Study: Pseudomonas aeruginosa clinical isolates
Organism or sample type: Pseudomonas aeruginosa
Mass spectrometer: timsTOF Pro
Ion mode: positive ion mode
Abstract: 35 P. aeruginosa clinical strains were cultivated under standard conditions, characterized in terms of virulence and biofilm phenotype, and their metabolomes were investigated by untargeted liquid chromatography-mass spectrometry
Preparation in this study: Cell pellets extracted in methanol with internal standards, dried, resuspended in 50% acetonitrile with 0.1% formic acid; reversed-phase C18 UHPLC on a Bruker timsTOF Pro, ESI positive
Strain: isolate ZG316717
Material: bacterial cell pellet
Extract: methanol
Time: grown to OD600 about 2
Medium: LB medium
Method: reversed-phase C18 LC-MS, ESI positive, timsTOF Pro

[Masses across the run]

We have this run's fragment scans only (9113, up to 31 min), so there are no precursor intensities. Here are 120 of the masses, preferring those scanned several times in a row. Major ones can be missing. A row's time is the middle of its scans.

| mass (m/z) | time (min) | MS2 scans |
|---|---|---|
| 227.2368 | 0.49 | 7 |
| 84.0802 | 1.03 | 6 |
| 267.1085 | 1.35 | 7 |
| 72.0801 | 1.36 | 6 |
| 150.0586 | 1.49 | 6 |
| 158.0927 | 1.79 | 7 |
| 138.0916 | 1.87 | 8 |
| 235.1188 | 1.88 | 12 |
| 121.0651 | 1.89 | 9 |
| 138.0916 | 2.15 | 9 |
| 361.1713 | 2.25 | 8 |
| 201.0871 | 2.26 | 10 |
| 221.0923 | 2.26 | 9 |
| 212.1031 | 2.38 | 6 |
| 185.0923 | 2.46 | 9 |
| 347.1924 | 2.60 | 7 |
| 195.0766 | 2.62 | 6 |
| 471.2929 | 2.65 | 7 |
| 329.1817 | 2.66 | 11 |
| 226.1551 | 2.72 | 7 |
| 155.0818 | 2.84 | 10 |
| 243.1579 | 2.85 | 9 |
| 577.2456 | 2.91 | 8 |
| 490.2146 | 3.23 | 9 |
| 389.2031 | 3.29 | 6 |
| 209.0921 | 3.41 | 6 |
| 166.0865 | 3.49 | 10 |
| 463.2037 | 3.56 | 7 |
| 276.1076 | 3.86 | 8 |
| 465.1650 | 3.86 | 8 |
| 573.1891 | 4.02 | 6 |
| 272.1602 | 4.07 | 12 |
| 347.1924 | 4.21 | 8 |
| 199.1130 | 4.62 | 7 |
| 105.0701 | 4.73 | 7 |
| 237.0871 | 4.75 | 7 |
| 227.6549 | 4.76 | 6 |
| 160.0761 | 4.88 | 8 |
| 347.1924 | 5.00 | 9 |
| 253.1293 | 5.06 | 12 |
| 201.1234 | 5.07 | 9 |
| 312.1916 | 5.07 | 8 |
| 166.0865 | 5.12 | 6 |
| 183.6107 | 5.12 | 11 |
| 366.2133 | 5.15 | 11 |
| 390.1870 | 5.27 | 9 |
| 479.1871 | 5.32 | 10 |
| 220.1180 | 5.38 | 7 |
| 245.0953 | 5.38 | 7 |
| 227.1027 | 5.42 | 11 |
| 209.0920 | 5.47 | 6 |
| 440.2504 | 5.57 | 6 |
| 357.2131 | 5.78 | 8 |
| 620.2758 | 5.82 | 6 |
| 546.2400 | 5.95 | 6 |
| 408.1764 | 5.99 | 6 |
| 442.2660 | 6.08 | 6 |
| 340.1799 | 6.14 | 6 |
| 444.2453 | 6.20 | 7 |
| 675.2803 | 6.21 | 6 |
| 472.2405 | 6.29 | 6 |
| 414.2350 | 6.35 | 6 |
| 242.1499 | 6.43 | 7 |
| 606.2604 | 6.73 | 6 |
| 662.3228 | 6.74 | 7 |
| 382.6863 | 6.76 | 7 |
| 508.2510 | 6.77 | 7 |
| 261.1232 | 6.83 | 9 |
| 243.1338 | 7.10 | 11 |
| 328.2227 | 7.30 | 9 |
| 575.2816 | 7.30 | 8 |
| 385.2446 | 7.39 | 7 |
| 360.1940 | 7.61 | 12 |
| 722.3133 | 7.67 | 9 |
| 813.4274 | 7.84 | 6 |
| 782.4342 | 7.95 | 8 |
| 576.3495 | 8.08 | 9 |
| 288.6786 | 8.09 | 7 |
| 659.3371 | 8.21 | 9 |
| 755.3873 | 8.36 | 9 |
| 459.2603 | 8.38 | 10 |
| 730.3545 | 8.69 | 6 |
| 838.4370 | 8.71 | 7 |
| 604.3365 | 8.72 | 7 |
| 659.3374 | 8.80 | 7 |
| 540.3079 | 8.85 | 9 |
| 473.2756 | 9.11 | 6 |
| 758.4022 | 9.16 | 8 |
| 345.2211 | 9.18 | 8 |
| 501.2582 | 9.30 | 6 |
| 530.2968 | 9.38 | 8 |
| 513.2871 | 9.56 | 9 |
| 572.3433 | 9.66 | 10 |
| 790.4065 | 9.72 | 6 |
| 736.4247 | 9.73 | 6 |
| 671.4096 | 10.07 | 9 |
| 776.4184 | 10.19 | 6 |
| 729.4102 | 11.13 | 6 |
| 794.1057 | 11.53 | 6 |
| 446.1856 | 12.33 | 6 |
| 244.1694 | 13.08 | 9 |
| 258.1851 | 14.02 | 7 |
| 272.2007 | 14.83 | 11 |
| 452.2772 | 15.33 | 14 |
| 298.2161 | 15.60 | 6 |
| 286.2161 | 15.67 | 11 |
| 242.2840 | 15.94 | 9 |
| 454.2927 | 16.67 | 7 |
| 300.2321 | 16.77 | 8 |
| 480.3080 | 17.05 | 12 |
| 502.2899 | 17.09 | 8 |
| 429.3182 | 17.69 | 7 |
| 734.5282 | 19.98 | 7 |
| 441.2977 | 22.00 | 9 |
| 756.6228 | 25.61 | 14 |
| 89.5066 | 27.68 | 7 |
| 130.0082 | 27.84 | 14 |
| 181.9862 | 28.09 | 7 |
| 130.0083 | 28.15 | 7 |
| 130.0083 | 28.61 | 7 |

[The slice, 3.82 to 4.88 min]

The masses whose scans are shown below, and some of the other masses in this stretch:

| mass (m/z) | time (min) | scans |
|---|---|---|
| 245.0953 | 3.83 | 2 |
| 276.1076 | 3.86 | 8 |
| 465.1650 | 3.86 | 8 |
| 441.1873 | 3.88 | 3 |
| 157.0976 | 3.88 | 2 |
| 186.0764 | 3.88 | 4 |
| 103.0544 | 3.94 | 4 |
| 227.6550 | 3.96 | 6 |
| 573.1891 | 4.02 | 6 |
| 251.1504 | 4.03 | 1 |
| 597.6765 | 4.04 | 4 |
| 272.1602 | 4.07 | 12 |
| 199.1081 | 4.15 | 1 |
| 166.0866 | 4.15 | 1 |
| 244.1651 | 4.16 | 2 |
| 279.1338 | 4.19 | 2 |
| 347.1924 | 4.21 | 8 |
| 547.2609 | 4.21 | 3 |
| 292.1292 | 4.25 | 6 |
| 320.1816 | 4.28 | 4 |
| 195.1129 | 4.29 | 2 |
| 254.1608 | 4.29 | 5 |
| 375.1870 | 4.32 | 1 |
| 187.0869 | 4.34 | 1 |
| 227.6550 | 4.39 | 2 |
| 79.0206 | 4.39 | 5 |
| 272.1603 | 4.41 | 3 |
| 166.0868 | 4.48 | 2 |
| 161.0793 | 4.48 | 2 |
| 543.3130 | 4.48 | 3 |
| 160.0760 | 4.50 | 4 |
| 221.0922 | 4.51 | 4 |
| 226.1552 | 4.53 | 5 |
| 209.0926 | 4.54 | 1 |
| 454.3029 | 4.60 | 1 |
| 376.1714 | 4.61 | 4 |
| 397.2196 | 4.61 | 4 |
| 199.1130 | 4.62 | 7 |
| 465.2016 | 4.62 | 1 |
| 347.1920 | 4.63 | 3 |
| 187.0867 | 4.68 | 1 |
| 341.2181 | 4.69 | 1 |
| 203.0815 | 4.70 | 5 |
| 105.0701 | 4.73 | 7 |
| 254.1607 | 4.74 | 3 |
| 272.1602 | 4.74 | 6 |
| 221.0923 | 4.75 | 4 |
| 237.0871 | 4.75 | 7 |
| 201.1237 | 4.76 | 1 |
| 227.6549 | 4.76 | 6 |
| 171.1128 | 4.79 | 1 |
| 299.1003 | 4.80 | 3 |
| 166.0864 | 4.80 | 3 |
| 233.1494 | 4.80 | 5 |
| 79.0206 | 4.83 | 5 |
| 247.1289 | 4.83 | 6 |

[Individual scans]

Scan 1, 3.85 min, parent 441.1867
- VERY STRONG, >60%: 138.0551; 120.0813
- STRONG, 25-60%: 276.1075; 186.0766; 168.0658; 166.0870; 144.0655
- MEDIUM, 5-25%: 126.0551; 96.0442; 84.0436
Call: Likely formula C20H28N2O9 ([M+H]+, ion C20H29N2O9+). (p = 0.97).
Peak formulas, by exact mass: 84.0436 = C4H6NO+; 96.0442 = C5H6NO+; 120.0813 = C8H10N+; 126.0551 = C6H8NO2+; 138.0551 = C7H8NO2+; 144.0655 = C6H10NO3+; 166.0870 = C9H12NO2+; 168.0658 = C8H10NO3+; 186.0766 = C8H12NO4+; 276.1075 = C11H18NO7+

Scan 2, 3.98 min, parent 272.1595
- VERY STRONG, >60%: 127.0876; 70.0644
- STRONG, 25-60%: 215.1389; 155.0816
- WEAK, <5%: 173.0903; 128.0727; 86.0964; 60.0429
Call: Likely formula C12H21N3O4 ([M+H]+, ion C12H22N3O4+). This scan alone may not settle the call. (p = 0.79).
Peak formulas, by exact mass: 70.0644 = C4H8N+; 86.0964 = C5H12N+; 127.0876 = C6H11N2O+; 155.0816 = C7H11N2O2+; 215.1389 = C10H19N2O3+

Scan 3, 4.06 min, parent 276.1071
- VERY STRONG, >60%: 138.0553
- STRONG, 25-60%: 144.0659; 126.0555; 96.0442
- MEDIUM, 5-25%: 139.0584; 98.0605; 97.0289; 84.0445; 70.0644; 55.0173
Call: Ion formula C11H18NO7+; adduct and structure open. (p = 1.00). Class: Organooxygen compounds.
Peak formulas, by exact mass: 55.0173 = C3H3O+; 70.0644 = C4H8N+; 84.0445 = C4H6NO+; 96.0442 = C5H6NO+; 97.0289 = C5H5O2+; 98.0605 = C5H8NO+; 126.0555 = C6H8NO2+; 138.0553 = C7H8NO2+; 144.0659 = C6H10NO3+

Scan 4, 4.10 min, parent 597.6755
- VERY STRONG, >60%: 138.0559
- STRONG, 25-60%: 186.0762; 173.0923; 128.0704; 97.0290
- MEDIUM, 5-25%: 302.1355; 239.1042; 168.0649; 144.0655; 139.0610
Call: Small ions: 173.0923 C7H13N2O3+, 144.0655 C6H10NO3+, 138.0559 C7H8NO2+, 97.0290 C5H5O2+.

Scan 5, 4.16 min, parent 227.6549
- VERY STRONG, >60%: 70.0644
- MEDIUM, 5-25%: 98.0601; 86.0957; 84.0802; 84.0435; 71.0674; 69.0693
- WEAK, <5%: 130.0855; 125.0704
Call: No confident match or formula.

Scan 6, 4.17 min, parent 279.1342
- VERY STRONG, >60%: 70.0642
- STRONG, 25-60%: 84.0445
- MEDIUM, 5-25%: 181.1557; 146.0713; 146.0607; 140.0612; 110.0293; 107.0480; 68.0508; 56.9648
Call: Small ions: 146.0713 C8H8N3+, 84.0445 C4H6NO+. Often a marker: 84.0445 (glutamate or glutamine fragment); isomers are possible.

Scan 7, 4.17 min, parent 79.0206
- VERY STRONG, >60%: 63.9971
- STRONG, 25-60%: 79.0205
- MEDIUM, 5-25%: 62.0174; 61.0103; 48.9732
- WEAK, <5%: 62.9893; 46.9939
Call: Likely Dimethyl sulfoxide, C[S+](C)[O-] (C2H6OS, [M+H]+). (p = 0.78).
Possible structures for C2H6OS [M+H]+ (probability): Dimethyl sulfoxide, C[S+](C)[O-] 78%; not listed 22%
Peak formulas, by exact mass: 61.0103 = C2H5S+; 62.9893 = CH3OS+; 79.0205 = precursor

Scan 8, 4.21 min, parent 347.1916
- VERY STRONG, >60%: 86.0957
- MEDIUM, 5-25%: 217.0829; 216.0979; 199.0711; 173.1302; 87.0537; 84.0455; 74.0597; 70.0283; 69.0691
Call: Best ion formula, uncertain: C14H27N4O6+. (p = 0.59).
Possible structures for C14H26N4O6 [M+H]+ (probability): Leu-Asn-Thr, CC(C)CC(N)C(=O)NC(CC(N)=O)C(=O)NC(C(=O)O)C(C)O 10%; Ile-Ser-Gln, CCC(C)C(N)C(=O)NC(CO)C(=O)NC(CCC(N)=O)C(=O)O 7%; Leu-Gln-Ser, CC(C)CC(N)C(=O)NC(CCC(N)=O)C(=O)NC(CO)C(=O)O 6%; Ile-Asn-Thr, CCC(C)C(N)C(=O)NC(CC(N)=O)C(=O)NC(C(=O)O)C(C)O 6%; not listed 71%
Peak formulas, by exact mass: 69.0691 = C5H9+; 70.0283 = C3H4NO+; 74.0597 = C3H8NO+; 86.0957 = C5H12N+; 199.0711 = C8H11N2O4+; 216.0979 = C8H14N3O4+; 217.0829 = C8H13N2O5+

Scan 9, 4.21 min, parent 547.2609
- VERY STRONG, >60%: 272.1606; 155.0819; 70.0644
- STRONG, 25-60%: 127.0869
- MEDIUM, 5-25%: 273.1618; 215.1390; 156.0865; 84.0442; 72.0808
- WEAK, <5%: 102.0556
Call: Best ion formula, uncertain: C23H39N4O11+. (p = 0.68).
Peak formulas, by exact mass: 70.0644 = C4H8N+; 72.0808 = C4H10N+; 84.0442 = C4H6NO+; 102.0556 = C4H8NO2+; 127.0869 = C6H11N2O+; 155.0819 = C7H11N2O2+; 215.1390 = C10H19N2O3+; 272.1606 = C12H22N3O4+

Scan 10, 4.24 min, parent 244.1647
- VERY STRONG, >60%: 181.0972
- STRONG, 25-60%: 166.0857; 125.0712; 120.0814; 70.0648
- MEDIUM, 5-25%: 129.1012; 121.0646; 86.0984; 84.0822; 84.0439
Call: Best ion formula, uncertain: C11H22N3O3+. Another ion of the same compound would help confirm this. (p = 0.77).
Peak formulas, by exact mass: 70.0648 = C4H8N+; 84.0439 = C4H6NO+; 120.0814 = C8H10N+; 121.0646 = C8H9O+; 125.0712 = C6H9N2O+; 166.0857 = C9H12NO2+; 181.0972 = C9H13N2O2+

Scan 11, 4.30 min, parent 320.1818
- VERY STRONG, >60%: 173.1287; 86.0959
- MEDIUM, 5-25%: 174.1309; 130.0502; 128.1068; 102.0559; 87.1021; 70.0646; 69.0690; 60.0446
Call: Likely formula C13H25N3O6 ([M+H]+, ion C13H26N3O6+). (p = 0.95). Class: Polypeptides.
Peak formulas, by exact mass: 60.0446 = C2H6NO+; 69.0690 = C5H9+; 70.0646 = C4H8N+; 86.0959 = C5H12N+; 102.0559 = C4H8NO2+; 128.1068 = C7H14NO+; 130.0502 = C5H8NO3+; 173.1287 = C8H17N2O2+

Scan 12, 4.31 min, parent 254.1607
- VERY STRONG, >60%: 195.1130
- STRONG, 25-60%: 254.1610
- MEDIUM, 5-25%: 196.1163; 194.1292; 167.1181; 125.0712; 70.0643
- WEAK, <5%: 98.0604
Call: Tentatively Verpacamide A, NC(N)=NCCCC1NC(=O)C2CCCN2C1=O or a related isomer (C11H19N5O2, [M+H]+). (p = 0.60). Class: Carboxylic acids and derivatives.
Peak formulas, by exact mass: 70.0643 = C4H8N+; 98.0604 = C5H8NO+; 125.0712 = C6H9N2O+; 167.1181 = C9H15N2O+; 194.1292 = C10H16N3O+; 195.1130 = C10H15N2O2+; 254.1610 = precursor

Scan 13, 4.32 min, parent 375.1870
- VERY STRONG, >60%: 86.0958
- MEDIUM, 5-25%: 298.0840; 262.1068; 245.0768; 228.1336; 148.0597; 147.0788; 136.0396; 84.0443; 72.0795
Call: Best ion formula, uncertain: C15H27N4O7+. (p = 0.58).
Possible structures for C15H26N4O7 [M+H]+ (probability): Leu-Asp-Gln, CC(C)CC(N)C(=O)NC(CC(=O)O)C(=O)NC(CCC(N)=O)C(=O)O 11%; Leu-Asn-Glu, CC(C)CC(N)C(=O)NC(CC(N)=O)C(=O)NC(CCC(=O)O)C(=O)O 8%; Ile-Asn-Glu, CCC(C)C(N)C(=O)NC(CC(N)=O)C(=O)NC(CCC(=O)O)C(=O)O 6%; Asn-Ile-Glu, CCC(C)C(NC(=O)C(N)CC(N)=O)C(=O)NC(CCC(=O)O)C(=O)O 6%; Ile-Asp-Gln, CCC(C)C(N)C(=O)NC(CC(=O)O)C(=O)NC(CCC(N)=O)C(=O)O 6%; not listed 63%
Peak formulas, by exact mass: 84.0443 = C4H6NO+; 86.0958 = C5H12N+; 136.0396 = C7H6NO2+; 147.0788 = C8H9N3+•; 148.0597 = C5H10NO4+; 228.1336 = C10H18N3O3+; 245.0768 = C9H13N2O6+; 262.1068 = C14H16NO4+

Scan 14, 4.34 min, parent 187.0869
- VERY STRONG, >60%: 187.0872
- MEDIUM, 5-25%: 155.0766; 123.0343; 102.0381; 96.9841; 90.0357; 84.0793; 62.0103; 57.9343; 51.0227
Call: Ion formula C11H11N2O+; adduct and structure open. This scan alone may not settle the call.

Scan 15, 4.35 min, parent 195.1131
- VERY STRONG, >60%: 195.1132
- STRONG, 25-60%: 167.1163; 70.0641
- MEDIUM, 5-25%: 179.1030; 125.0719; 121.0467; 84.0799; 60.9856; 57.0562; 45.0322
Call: Best ion formula, uncertain: C10H15N2O2+.

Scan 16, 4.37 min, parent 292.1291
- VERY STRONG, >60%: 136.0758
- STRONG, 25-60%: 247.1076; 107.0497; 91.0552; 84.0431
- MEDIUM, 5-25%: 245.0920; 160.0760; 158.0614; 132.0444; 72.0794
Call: Likely formula C14H17N3O4 ([M+H]+, ion C14H18N3O4+). (p = 0.71). Class: Carboxylic acids and derivatives.
Peak formulas, by exact mass: 91.0552 = C7H7+; 107.0497 = C7H7O+; 132.0444 = C8H6NO+; 136.0758 = C8H10NO+; 160.0760 = C10H10NO+; 245.0920 = C13H13N2O3+; 247.1076 = C13H15N2O3+

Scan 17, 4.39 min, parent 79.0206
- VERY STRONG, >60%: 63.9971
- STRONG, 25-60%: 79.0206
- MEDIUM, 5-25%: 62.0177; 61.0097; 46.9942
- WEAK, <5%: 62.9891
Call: Likely Dimethyl sulfoxide, C[S+](C)[O-] (C2H6OS, [M+H]+). (p = 0.78).
Possible structures for C2H6OS [M+H]+ (probability): Dimethyl sulfoxide, C[S+](C)[O-] 78%; not listed 22%
Peak formulas, by exact mass: 46.9942 = CH3S+; 61.0097 = C2H5S+; 62.9891 = CH3OS+; 79.0206 = precursor

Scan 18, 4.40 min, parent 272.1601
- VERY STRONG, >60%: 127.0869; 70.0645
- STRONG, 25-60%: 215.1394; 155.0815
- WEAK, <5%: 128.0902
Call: Tentatively Gly-Pro-Val, CC(C)C(NC(=O)C1CCCN1C(=O)CN)C(=O)O or a related isomer (C12H21N3O4, [M+H]+). (p = 0.68). Class: Polypeptides.
Peak formulas, by exact mass: 70.0645 = C4H8N+; 127.0869 = C6H11N2O+; 155.0815 = C7H11N2O2+; 215.1394 = C10H19N2O3+

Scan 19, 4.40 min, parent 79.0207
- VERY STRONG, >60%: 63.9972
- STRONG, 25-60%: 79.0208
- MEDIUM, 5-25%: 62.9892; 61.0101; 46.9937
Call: Likely Dimethyl sulfoxide, C[S+](C)[O-] (C2H6OS, [M+H]+). (p = 0.78).
Possible structures for C2H6OS [M+H]+ (probability): Dimethyl sulfoxide, C[S+](C)[O-] 78%; not listed 22%
Peak formulas, by exact mass: 61.0101 = C2H5S+; 62.9892 = CH3OS+; 79.0208 = precursor

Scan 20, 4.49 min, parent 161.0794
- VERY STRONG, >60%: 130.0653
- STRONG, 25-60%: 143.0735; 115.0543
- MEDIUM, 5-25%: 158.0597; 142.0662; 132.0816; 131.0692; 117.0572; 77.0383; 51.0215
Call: No annotation.

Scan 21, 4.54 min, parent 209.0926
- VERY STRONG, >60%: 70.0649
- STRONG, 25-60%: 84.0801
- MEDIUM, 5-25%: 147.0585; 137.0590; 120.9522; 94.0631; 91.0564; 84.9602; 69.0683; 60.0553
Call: Likely formula C10H12N2O3 ([M+H]+, ion C10H13N2O3+). This scan alone may not settle the call. (p = 0.73).
Peak formulas, by exact mass: 70.0649 = C4H8N+; 84.0801 = C5H10N+; 137.0590 = C8H9O2+

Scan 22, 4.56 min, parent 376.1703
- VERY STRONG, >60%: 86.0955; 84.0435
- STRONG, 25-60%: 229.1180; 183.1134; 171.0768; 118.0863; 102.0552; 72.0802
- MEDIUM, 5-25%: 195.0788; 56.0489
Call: Best ion formula, uncertain: C15H26N3O8+. (p = 0.58).
Possible structures for C15H25N3O8 [M+H]+ (probability): Glu-Glu-Val, CC(C)C(NC(=O)C(CCC(=O)O)NC(=O)C(N)CCC(=O)O)C(=O)O 15%; Glu-Val-Glu, CC(C)C(NC(=O)C(N)CCC(=O)O)C(=O)NC(CCC(=O)O)C(=O)O 6%; Glu-Asp-Ile, CCC(C)C(NC(=O)C(CC(=O)O)NC(=O)C(N)CCC(=O)O)C(=O)O 5%; Glu-Asp-Leu, CC(C)CC(NC(=O)C(CC(=O)O)NC(=O)C(N)CCC(=O)O)C(=O)O 5%; Leu-Asp-Glu, CC(C)CC(N)C(=O)NC(CC(=O)O)C(=O)NC(CCC(=O)O)C(=O)O 4%; not listed 65%
Peak formulas, by exact mass: 56.0489 = C3H6N+; 72.0802 = C4H10N+; 84.0435 = C4H6NO+; 86.0955 = C5H12N+; 102.0552 = C4H8NO2+; 118.0863 = C5H12NO2+; 171.0768 = C7H11N2O3+; 183.1134 = C9H15N2O2+; 195.0788 = C12H9N3+•; 229.1180 = C10H17N2O4+

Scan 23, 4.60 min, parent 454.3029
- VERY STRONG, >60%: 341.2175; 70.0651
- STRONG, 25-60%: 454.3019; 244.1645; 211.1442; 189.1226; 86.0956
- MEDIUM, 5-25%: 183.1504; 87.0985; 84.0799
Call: Best ion formula, uncertain: C22H40N5O5+. (p = 0.58).
Peak formulas, by exact mass: 70.0651 = C4H8N+; 84.0799 = C5H10N+; 86.0956 = C5H12N+; 189.1226 = C8H17N2O3+; 211.1442 = C11H19N2O2+; 244.1645 = C11H22N3O3+; 341.2175 = C16H29N4O4+; 454.3019 = precursor

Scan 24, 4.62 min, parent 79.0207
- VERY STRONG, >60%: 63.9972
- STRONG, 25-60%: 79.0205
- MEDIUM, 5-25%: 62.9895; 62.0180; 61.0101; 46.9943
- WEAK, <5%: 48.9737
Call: Likely Dimethyl sulfoxide, C[S+](C)[O-] (C2H6OS, [M+H]+). (p = 0.78).
Possible structures for C2H6OS [M+H]+ (probability): Dimethyl sulfoxide, C[S+](C)[O-] 78%; not listed 22%
Peak formulas, by exact mass: 46.9943 = CH3S+; 48.9737 = HOS+; 61.0101 = C2H5S+; 62.9895 = CH3OS+; 79.0205 = precursor

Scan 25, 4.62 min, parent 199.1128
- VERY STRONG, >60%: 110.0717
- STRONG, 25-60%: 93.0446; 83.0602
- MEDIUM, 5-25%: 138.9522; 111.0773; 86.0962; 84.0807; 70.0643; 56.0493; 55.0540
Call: Small ions: 55.0540 C4H7+.

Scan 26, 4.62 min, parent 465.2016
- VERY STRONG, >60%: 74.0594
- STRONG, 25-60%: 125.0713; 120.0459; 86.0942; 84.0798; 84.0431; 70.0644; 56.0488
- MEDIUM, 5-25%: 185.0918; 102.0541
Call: Likely formula C18H32N4O8S ([M+H]+, ion C18H33N4O8S+). (p = 0.85). Class: Polypeptides. This scan alone may not settle the call.
Possible structures for C18H32N4O8S [M+H]+ (probability): CC(O)C(N)C(=O)NC(C(=O)NC(CCS(C)=O)C(=O)N1CCCC1C(=O)O)C(C)O (in silico) 11%; not listed 89%
Peak formulas, by exact mass: 56.0488 = C3H6N+; 70.0644 = C4H8N+; 74.0594 = C3H8NO+; 125.0713 = C6H9N2O+; 185.0918 = C8H13N2O3+

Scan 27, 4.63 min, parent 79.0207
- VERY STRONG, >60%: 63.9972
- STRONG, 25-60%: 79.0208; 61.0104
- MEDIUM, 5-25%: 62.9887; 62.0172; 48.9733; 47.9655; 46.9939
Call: Best ion formula, uncertain: C2H7OS+. The call may need more than this one scan. (p = 0.51).
Peak formulas, by exact mass: 48.9733 = HOS+; 61.0104 = C2H5S+; 79.0208 = precursor

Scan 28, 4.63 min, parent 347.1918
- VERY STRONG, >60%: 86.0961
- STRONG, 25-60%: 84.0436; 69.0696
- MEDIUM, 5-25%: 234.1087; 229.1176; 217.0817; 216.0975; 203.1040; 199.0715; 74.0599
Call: Tentatively Ile-Asn-Thr, CCC(C)C(N)C(=O)NC(CC(N)=O)C(=O)NC(C(=O)O)C(C)O or a related isomer (C14H26N4O6, [M+H]+). (p = 0.52). Class: Polypeptides.
Possible structures for C14H26N4O6 [M+H]+ (probability): Ile-Asn-Thr, CCC(C)C(N)C(=O)NC(CC(N)=O)C(=O)NC(C(=O)O)C(C)O 38%; not listed 62%
Peak formulas, by exact mass: 69.0696 = C5H9+; 74.0599 = C3H8NO+; 84.0436 = C4H6NO+; 86.0961 = C5H12N+; 199.0715 = C8H11N2O4+; 216.0975 = C8H14N3O4+; 217.0817 = C8H13N2O5+; 229.1176 = C10H17N2O4+; 234.1087 = C8H16N3O5+

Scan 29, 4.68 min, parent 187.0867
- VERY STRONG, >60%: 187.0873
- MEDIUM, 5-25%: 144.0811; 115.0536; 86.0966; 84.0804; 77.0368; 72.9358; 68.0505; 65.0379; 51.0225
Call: Best ion formula, uncertain: C11H11N2O+.

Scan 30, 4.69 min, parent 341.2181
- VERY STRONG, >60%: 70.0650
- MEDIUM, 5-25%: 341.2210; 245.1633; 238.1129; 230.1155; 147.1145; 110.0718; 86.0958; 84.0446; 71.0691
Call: Tentatively prolylprolyllysine, NCCCCC(NC(=O)C1CCCN1C(=O)C1CCCN1)C(=O)O or a related isomer (C16H28N4O4, [M+H]+). (p = 0.58).
Possible structures for C16H28N4O4 [M+H]+ (probability): prolylprolyllysine, NCCCCC(NC(=O)C1CCCN1C(=O)C1CCCN1)C(=O)O 43%; Pro-Lys-Pro, NCCCCC(NC(=O)C1CCCN1)C(=O)N1CCCC1C(=O)O 7%; Lys-Pro-Pro, NCCCCC(N)C(=O)N1CCCC1C(=O)N1CCCC1C(=O)O 4%; not listed 46%
Peak formulas, by exact mass: 70.0650 = C4H8N+; 84.0446 = C4H6NO+; 86.0958 = C5H12N+; 110.0718 = C5H8N3+; 341.2210 = precursor

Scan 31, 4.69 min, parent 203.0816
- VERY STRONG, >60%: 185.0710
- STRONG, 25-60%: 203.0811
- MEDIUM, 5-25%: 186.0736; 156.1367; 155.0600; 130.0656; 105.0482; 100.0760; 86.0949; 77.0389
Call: [M+H]+ of C11H10N2O2; best candidate, uncertain: Vasicinone, O=c1c2ccccc2nc2n1CCC2O. (p = 0.58). Class: Diazanaphthalenes.
Possible structures for C11H10N2O2 [M+H]+ (probability): Vasicinone, O=c1c2ccccc2nc2n1CCC2O 58%; not listed 42%
Peak formulas, by exact mass: 77.0389 = C6H5+; 130.0656 = C9H8N+; 155.0600 = C10H7N2+; 185.0710 = C11H9N2O+; 203.0811 = precursor

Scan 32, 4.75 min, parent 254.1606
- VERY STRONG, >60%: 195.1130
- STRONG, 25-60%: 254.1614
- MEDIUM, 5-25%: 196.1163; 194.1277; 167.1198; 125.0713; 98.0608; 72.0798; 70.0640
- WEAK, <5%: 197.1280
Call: Tentatively Verpacamide A, NC(N)=NCCCC1NC(=O)C2CCCN2C1=O or a related isomer (C11H19N5O2, [M+H]+). (p = 0.56). Class: Carboxylic acids and derivatives.
Peak formulas, by exact mass: 98.0608 = C5H8NO+; 125.0713 = C6H9N2O+; 195.1130 = C10H15N2O2+; 197.1280 = C10H17N2O2+; 254.1614 = precursor

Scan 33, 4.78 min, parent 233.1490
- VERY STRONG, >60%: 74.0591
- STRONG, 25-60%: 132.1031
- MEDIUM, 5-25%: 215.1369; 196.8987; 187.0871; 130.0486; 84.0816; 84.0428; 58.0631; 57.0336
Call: Likely formula C10H20N2O4 ([M+H]+, ion C10H21N2O4+). (p = 0.88). Class: Carboxylic acids and derivatives.
Peak formulas, by exact mass: 57.0336 = C3H5O+; 74.0591 = C3H8NO+; 84.0816 = C5H10N+

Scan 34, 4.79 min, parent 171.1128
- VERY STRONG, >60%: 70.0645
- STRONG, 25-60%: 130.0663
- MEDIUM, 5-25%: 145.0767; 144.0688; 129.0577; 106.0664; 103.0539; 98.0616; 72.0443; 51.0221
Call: Likely formula C8H14N2O2 ([M+H]+, ion C8H15N2O2+).

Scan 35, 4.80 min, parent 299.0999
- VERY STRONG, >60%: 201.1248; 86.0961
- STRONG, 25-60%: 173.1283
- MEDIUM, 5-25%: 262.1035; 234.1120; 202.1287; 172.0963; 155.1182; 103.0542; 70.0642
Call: Likely formula C9H19N2O7P ([M+H]+, ion C9H20N2O7P+). (p = 0.92). Class: Carboxylic acids and derivatives. This scan alone may not settle the call.
Peak formulas, by exact mass: 70.0642 = C4H8N+; 86.0961 = C5H12N+; 103.0542 = C8H7+; 155.1182 = C8H15N2O+; 172.0963 = C8H14NO3+; 173.1283 = C8H17N2O2+

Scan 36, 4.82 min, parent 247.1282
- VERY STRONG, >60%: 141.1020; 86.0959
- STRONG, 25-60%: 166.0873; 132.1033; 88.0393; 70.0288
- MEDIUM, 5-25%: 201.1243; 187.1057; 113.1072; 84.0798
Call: Likely formula C10H18N2O5 ([M+H]+, ion C10H19N2O5+). (p = 0.83). Class: Carboxylic acids and derivatives.
Peak formulas, by exact mass: 70.0288 = C3H4NO+; 86.0959 = C5H12N+; 88.0393 = C3H6NO2+; 113.1072 = C6H13N2+; 141.1020 = C7H13N2O+; 166.0873 = C9H12NO2+; 201.1243 = C9H17N2O3+

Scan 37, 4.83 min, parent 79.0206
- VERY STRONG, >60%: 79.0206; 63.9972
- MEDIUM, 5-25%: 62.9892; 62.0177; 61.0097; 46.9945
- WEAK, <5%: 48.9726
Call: Likely Dimethyl sulfoxide, C[S+](C)[O-] (C2H6OS, [M+H]+). (p = 0.78).
Possible structures for C2H6OS [M+H]+ (probability): Dimethyl sulfoxide, C[S+](C)[O-] 78%; not listed 22%
Peak formulas, by exact mass: 46.9945 = CH3S+; 62.9892 = CH3OS+; 79.0206 = precursor

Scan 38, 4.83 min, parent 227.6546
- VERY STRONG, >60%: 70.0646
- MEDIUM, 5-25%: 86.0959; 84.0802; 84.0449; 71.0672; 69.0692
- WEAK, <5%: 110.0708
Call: Unassigned.

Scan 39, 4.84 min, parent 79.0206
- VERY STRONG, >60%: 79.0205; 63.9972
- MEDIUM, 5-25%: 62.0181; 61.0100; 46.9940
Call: Likely Dimethyl sulfoxide, C[S+](C)[O-] (C2H6OS, [M+H]+). (p = 0.78).
Possible structures for C2H6OS [M+H]+ (probability): Dimethyl sulfoxide, C[S+](C)[O-] 78%; not listed 22%
Peak formulas, by exact mass: 61.0100 = C2H5S+; 79.0205 = precursor

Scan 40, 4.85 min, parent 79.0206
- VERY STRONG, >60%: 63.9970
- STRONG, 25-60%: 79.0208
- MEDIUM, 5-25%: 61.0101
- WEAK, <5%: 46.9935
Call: Likely Dimethyl sulfoxide, C[S+](C)[O-] (C2H6OS, [M+H]+). (p = 0.78).
Possible structures for C2H6OS [M+H]+ (probability): Dimethyl sulfoxide, C[S+](C)[O-] 78%; not listed 22%
Peak formulas, by exact mass: 61.0101 = C2H5S+; 79.0208 = precursor

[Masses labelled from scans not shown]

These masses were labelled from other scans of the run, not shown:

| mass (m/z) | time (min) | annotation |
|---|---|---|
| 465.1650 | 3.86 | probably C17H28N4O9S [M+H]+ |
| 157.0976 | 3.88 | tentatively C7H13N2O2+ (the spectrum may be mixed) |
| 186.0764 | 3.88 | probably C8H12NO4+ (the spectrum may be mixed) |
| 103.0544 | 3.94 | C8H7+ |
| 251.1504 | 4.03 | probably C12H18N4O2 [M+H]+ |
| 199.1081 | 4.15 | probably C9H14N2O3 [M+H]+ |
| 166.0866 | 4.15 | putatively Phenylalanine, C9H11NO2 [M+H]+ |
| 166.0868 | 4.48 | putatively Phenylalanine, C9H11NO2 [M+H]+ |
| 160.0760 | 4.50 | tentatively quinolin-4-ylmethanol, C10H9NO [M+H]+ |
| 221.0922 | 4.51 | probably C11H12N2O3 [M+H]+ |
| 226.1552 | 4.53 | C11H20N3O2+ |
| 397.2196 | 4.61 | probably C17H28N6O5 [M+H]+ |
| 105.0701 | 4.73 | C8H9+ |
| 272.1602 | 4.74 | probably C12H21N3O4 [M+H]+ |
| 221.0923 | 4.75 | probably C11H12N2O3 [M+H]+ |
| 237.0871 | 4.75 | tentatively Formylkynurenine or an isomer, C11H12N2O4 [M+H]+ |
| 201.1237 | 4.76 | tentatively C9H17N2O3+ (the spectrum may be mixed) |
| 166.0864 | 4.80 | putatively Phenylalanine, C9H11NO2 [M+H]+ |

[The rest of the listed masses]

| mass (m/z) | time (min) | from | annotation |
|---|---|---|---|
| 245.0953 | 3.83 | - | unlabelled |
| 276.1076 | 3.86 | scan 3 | C11H18NO7+ |
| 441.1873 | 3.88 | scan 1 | probably C20H28N2O9 [M+H]+ |
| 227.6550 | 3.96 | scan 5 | unlabelled |
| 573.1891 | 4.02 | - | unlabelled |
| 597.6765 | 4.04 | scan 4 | unlabelled |
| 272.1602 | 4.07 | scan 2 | probably C12H21N3O4 [M+H]+ |
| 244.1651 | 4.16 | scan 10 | tentatively C11H22N3O3+ |
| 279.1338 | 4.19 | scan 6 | unlabelled |
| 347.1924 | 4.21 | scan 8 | tentatively C14H27N4O6+ |
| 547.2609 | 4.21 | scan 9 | tentatively C23H39N4O11+ |
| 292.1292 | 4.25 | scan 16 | probably C14H17N3O4 [M+H]+ |
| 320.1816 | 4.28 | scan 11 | probably C13H25N3O6 [M+H]+ |
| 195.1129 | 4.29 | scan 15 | tentatively C10H15N2O2+ |
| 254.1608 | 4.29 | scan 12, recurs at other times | tentatively Verpacamide A or an isomer, C11H19N5O2 [M+H]+ (perhaps background, or a peak's tail) |
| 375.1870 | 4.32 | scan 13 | tentatively C15H27N4O7+ |
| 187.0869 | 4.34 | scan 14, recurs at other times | probably C11H11N2O+ (perhaps background, or a peak's tail) |
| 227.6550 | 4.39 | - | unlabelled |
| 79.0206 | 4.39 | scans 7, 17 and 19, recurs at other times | likely Dimethyl sulfoxide, C2H6OS [M+H]+, usually a lab contaminant (perhaps background, or a peak's tail) |
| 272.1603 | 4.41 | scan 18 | tentatively Gly-Pro-Val or an isomer, C12H21N3O4 [M+H]+ |
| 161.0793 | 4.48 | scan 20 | unlabelled |
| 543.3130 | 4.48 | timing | probably [2M+H]+ of the molecule that gives 272.1603 (tentatively Gly-Pro-Val or an isomer) |
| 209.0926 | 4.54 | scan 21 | probably C10H12N2O3 [M+H]+ |
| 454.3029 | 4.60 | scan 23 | tentatively C22H40N5O5+ |
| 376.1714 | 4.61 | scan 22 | tentatively C15H26N3O8+ |
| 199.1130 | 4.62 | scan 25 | unlabelled |
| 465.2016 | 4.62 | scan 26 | probably C18H32N4O8S [M+H]+ |
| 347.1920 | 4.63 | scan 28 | tentatively Ile-Asn-Thr or an isomer, C14H26N4O6 [M+H]+ |
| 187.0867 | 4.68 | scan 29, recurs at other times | tentatively C11H11N2O+ (perhaps background, or a peak's tail) |
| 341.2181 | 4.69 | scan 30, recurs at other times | tentatively prolylprolyllysine or an isomer, C16H28N4O4 [M+H]+ (perhaps background, or a peak's tail) |
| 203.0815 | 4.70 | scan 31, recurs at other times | tentatively Vasicinone, C11H10N2O2 [M+H]+ (perhaps background, or a peak's tail) |
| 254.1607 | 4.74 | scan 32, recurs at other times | tentatively Verpacamide A or an isomer, C11H19N5O2 [M+H]+ (perhaps background, or a peak's tail) |
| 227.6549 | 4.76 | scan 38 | unlabelled |
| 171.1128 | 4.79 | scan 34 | probably C8H14N2O2 [M+H]+ |
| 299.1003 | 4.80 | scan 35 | probably C9H19N2O7P [M+H]+ |
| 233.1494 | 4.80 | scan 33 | probably C10H20N2O4 [M+H]+ |
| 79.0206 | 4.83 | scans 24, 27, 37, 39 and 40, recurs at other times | likely Dimethyl sulfoxide, C2H6OS [M+H]+, usually a lab contaminant (perhaps background, or a peak's tail) |
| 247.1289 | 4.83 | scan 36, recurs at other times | probably C10H18N2O5 [M+H]+ (perhaps background, or a peak's tail) |

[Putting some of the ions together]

- At 4.41 min, 2 masses probably come from one molecule, tentatively Gly-Pro-Val or an isomer (C12H21N3O4): 272.1603 [M+H]+ and 543.3130 [2M+H]+.